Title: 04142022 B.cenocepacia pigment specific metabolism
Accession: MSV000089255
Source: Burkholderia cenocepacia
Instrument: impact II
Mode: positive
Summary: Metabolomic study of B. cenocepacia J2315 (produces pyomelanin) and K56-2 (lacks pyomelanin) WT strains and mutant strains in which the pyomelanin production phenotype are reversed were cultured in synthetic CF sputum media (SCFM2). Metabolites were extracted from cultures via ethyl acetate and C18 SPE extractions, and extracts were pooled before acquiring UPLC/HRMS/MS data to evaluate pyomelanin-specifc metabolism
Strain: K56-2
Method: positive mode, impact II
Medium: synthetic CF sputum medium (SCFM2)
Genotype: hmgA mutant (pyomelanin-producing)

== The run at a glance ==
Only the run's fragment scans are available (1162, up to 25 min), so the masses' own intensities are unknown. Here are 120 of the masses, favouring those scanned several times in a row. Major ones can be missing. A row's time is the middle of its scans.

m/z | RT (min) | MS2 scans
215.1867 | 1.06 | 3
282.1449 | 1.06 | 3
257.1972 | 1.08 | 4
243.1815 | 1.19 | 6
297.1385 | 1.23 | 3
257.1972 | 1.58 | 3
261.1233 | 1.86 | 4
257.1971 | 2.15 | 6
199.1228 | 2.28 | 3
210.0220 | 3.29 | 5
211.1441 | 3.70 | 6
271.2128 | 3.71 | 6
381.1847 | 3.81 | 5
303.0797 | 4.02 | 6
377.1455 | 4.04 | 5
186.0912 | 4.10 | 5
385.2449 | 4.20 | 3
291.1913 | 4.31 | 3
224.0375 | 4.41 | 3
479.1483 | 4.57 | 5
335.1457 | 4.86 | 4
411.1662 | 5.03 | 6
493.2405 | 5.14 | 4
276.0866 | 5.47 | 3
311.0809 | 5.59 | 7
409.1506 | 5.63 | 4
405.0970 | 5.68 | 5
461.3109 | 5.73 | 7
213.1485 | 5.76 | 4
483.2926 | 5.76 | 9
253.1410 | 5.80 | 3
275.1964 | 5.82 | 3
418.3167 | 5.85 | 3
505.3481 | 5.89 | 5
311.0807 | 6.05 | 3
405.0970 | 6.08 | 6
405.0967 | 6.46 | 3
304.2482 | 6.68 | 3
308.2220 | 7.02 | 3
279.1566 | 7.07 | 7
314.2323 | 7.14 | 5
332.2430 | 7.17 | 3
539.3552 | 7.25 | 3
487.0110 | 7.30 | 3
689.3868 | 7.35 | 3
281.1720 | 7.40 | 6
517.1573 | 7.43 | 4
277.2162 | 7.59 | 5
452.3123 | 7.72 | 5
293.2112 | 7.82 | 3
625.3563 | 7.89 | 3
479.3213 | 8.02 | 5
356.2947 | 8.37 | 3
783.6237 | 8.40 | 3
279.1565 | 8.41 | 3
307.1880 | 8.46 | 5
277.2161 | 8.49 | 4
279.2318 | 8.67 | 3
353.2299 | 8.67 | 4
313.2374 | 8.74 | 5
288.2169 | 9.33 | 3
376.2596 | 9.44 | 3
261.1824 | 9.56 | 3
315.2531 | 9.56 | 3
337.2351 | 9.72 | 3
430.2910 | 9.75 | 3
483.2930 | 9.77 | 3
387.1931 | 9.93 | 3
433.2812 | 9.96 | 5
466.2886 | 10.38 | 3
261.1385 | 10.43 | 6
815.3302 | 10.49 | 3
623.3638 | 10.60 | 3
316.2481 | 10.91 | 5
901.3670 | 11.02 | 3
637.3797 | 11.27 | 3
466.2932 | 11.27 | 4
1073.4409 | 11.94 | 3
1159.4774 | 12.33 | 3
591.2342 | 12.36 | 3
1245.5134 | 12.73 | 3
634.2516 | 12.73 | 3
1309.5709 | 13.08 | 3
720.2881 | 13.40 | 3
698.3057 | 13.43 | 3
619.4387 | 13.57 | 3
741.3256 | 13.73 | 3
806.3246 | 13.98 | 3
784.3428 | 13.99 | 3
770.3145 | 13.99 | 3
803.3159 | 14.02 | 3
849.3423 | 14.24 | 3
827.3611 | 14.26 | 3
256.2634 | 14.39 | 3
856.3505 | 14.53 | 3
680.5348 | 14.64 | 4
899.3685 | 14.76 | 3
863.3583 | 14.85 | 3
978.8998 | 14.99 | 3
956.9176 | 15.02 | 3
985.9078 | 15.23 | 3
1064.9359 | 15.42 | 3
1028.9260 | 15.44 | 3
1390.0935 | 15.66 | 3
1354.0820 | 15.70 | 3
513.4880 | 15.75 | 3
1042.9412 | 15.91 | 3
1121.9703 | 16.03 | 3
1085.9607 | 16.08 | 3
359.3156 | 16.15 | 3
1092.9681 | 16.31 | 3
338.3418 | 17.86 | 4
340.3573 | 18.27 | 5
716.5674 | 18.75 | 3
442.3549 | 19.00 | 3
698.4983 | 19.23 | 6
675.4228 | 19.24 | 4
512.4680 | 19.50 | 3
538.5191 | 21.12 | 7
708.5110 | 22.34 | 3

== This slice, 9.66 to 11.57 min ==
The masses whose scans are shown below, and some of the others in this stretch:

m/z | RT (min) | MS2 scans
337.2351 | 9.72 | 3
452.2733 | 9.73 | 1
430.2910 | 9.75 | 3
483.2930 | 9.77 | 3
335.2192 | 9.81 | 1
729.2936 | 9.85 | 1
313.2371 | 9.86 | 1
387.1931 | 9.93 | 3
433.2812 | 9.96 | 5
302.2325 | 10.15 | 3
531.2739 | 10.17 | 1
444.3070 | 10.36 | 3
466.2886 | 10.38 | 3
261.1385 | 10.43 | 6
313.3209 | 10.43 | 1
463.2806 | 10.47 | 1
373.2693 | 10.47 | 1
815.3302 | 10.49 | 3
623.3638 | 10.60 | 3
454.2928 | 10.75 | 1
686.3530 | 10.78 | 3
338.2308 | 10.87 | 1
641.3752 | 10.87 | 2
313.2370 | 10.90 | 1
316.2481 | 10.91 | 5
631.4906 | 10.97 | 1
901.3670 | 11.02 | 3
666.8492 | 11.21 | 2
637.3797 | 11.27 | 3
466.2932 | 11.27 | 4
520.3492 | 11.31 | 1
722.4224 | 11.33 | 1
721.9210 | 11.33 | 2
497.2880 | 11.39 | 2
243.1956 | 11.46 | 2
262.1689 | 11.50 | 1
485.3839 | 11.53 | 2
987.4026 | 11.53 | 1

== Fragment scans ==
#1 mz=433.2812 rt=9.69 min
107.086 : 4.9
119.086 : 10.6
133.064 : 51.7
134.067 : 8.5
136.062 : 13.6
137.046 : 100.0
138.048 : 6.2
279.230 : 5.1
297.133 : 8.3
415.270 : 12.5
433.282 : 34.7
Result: Neutral losses: H2O to 415.270. Small ions: 137.046 C5H5N4O+, 136.062 C5H6N5+, 119.086 C9H11+.

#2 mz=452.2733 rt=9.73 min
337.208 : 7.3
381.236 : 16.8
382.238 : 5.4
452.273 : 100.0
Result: Likely formula C21H39N3O6 ([M+Na]+, ion C21H39N3NaO6+). Confidence 0.96.

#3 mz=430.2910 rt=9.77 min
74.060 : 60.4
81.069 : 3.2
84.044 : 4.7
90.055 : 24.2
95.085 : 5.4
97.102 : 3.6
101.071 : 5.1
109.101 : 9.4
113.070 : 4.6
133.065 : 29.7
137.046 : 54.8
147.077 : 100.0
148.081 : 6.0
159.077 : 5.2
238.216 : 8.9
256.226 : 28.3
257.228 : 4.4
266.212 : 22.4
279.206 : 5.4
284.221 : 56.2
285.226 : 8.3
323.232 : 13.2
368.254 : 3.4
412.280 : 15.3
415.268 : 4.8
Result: Appears at about the same time as scan 2, and together they fit one molecule, C21H39N3O6, as [M+Na]+ there and [M+H]+ here. The ion is then C21H40N3O6+.
Chance of each structure for C21H39N3O6 [M+H]+:
- CCCCCCCCCCCC(=O)NC(C(=O)NCC(=O)NC(C)C(=O)O)C(C)O (in silico) (0.16)
- not listed (0.84)

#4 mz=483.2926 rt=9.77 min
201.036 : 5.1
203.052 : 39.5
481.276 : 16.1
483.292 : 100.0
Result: Best ion formula, uncertain: C24H44NaO8+. Confidence 0.72.

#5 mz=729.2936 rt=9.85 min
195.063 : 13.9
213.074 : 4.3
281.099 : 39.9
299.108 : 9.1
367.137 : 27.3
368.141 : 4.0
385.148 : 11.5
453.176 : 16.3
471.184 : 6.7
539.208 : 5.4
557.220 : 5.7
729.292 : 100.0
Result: Likely formula C32H50O17 ([M+Na]+, ion C32H50NaO17+). Confidence 1.00. Likely class: Carboxylic acids and derivatives.
Chance of each structure for C32H50O17 [M+Na]+:
- CC(O)CC(=O)OC(C)CC(=O)OC(C)CC(=O)OC(C)CC(=O)OC(C)CC(=O)OC(C)CC(=O)OC(C)CC(=O)OC(C)CC(=O)O (in silico) (0.23)
- not listed (0.77)

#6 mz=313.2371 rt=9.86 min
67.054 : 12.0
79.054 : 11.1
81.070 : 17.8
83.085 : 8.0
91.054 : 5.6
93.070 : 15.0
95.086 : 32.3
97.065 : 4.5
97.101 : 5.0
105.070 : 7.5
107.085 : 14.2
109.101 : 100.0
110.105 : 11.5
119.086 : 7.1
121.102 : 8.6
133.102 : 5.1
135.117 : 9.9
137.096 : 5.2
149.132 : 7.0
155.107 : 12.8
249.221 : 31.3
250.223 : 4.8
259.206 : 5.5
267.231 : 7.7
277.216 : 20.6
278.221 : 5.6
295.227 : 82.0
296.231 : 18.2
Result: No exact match. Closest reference: a known compound, O=C(O)CCCCCCCCCCC(=O)CCCCC(=O)O ([M+H]+ 315.2166), shifted by -1.9793 (+CH2 -O). Formula C18H32O4, [M+H]+. The link is tentative.

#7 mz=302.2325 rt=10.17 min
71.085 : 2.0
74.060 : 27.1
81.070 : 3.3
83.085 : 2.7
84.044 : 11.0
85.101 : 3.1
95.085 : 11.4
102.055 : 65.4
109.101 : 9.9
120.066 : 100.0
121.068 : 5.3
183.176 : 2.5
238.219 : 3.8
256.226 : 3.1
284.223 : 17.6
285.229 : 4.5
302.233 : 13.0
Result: Likely formula C16H31NO4 ([M+H]+, ion C16H32NO4+). Confidence 0.99. Likely class: Carboxylic acids and derivatives.
Chance of each structure for C16H31NO4 [M+H]+:
- Thr-C12:0, CCCCCCCCCCCC(=O)NC(C(=O)O)C(C)O (0.21)
- not listed (0.79)

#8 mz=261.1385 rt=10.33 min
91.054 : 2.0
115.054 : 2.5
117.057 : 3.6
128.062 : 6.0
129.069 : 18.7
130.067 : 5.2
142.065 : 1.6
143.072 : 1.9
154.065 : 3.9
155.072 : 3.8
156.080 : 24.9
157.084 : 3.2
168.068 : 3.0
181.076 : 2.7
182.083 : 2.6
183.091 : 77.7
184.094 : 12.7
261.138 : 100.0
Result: Likely formula C18H16N2 ([M+H]+, ion C18H17N2+). Confidence 1.00.

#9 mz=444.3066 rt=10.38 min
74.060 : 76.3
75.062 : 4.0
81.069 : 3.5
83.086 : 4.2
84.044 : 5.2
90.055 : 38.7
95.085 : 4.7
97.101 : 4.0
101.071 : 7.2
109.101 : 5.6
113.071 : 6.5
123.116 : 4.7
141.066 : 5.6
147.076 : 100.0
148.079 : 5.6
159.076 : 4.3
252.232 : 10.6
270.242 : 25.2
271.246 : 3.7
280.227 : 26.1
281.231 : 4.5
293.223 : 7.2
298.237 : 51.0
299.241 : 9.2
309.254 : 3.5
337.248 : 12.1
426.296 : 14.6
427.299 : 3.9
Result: Likely formula C22H41N3O6 ([M+H]+, ion C22H42N3O6+). Confidence 0.99. Likely class: Carboxylic acids and derivatives.

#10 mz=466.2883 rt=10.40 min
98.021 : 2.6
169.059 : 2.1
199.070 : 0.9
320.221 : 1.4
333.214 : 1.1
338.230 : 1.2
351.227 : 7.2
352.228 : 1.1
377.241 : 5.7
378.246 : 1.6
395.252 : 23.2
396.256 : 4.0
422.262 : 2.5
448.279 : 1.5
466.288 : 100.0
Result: Elutes with scan 9, and together they fit one molecule, C22H41N3O6, as [M+H]+ there and [M+Na]+ here. That would make the ion C22H41N3NaO6+.

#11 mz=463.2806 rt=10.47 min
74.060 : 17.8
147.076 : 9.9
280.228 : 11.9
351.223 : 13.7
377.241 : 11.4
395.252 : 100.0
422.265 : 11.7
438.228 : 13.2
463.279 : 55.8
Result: Small ions: 147.076 C5H11N2O3+, 74.060 C3H8NO+.

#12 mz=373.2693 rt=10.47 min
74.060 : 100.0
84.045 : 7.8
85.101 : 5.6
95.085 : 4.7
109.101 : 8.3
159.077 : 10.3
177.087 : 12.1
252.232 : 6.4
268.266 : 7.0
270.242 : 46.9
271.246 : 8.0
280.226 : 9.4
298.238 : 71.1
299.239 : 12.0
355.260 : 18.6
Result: Likely formula C19H36N2O5 ([M+H]+, ion C19H37N2O5+). Confidence 0.99. Likely class: Carboxylic acids and derivatives.

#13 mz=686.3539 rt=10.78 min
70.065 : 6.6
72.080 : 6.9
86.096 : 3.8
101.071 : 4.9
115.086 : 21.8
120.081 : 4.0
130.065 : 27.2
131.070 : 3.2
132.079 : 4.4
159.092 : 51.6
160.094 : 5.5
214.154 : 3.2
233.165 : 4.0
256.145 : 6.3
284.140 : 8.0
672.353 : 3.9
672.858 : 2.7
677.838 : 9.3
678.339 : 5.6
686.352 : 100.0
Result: Small ions: 159.092 C10H11N2+, 130.065 C9H8N+, 115.086 C5H11N2O+, 101.071 C4H9N2O+, 70.065 C4H8N+.

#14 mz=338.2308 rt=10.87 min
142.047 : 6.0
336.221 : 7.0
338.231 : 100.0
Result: Best ion formula, uncertain: C17H33NNaO4+. A better scan would help confirm this.

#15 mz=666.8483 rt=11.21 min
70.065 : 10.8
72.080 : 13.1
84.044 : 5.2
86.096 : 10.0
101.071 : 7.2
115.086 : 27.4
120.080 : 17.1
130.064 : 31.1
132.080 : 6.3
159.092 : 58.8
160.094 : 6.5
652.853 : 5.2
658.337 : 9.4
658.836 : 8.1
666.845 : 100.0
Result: Small ions: 159.092 C10H11N2+, 120.080 C8H10N+, 115.086 C5H11N2O+, 72.080 C4H10N+, 70.065 C4H8N+.

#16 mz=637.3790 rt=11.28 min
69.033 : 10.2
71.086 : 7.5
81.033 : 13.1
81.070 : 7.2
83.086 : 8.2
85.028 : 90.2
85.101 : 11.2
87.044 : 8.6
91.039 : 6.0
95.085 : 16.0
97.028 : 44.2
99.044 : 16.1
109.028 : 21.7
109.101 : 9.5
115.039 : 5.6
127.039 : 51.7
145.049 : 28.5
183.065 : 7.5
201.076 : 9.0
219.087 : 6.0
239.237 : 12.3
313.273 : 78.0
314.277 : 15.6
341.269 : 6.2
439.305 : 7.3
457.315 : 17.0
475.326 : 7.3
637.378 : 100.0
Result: Best ion formula, uncertain: C31H57O13+.

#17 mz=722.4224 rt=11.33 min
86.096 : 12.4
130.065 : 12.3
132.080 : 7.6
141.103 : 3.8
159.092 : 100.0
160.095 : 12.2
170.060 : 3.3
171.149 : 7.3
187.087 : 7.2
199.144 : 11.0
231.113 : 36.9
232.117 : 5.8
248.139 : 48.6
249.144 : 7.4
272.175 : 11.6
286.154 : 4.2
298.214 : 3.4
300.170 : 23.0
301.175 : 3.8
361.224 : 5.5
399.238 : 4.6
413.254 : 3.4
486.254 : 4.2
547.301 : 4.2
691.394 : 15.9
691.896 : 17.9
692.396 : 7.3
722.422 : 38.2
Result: Small ions: 171.149 C9H19N2O+, 159.092 C10H11N2+, 132.080 C9H10N+, 130.065 C9H8N+, 86.096 C5H12N+.

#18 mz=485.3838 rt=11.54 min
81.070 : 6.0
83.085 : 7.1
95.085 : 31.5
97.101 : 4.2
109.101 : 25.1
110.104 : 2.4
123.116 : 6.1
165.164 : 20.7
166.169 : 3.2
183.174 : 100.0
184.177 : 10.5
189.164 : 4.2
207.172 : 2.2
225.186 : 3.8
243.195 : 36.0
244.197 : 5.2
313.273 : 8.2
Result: Best ion formula, uncertain: C28H53O6+. Confidence 0.89.
Chance of each structure for C14H26O3 [2M+H]+:
- [(Z)-12-hydroxydodec-9-enyl] acetate, CC(=O)OCCCCCCCCC=CCCO (0.06)
- CC(=O)CCCCCCCCCCOC(C)=O (in silico) (0.05)
- not listed (0.89)

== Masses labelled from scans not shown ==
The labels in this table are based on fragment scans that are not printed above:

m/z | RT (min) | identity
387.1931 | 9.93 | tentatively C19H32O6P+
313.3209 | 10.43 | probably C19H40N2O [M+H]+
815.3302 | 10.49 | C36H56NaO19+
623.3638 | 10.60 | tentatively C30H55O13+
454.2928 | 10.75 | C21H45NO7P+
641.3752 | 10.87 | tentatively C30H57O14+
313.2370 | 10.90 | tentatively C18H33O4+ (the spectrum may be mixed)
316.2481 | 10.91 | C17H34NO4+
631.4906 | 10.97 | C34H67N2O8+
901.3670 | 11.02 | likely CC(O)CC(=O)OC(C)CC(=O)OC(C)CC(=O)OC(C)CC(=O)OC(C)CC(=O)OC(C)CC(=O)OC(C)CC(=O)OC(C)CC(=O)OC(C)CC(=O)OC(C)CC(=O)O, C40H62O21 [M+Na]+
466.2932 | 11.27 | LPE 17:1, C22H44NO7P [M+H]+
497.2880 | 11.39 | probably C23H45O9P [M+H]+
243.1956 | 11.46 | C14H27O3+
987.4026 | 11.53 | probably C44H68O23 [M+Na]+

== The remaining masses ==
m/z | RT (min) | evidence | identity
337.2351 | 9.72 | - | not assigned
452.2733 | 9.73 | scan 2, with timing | probably [M+Na]+ of the molecule that gives 430.2910 (C21H39N3O6)
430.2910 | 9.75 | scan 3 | probably C21H39N3O6 [M+H]+
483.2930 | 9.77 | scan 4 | tentatively C24H44NaO8+
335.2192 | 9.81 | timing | probably [M+Na]+ of the molecule that gives 313.2371 (C18H32O4)
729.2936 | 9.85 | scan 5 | probably C32H50O17 [M+Na]+
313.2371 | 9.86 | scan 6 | probably C18H32O4 [M+H]+
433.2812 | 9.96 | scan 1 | not assigned
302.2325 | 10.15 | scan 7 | probably C16H31NO4 [M+H]+
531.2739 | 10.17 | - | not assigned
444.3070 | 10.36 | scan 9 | probably C22H41N3O6 [M+H]+
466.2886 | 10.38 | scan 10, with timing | probably [M+Na]+ of the molecule that gives 444.3070 (C22H41N3O6)
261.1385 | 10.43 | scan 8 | probably C18H16N2 [M+H]+
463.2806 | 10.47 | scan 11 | not assigned
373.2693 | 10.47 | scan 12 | probably C19H36N2O5 [M+H]+
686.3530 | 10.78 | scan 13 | not assigned
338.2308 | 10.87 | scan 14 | tentatively C17H33NNaO4+
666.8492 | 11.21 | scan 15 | not assigned
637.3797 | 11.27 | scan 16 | tentatively C31H57O13+
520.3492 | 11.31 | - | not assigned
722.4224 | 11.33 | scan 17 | not assigned
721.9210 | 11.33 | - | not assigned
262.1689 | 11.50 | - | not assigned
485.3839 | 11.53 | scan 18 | tentatively C28H53O6+

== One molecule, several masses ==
- At 9.75 min, 2 masses probably come from one molecule, C21H39N3O6: 430.2910 [M+H]+ and 452.2733 [M+Na]+.
- At 9.86 min, 2 masses probably come from one molecule, C18H32O4: 313.2371 [M+H]+ and 335.2192 [M+Na]+.
- At 10.36 min, 2 masses probably come from one molecule, C22H41N3O6: 444.3070 [M+H]+ and 466.2886 [M+Na]+.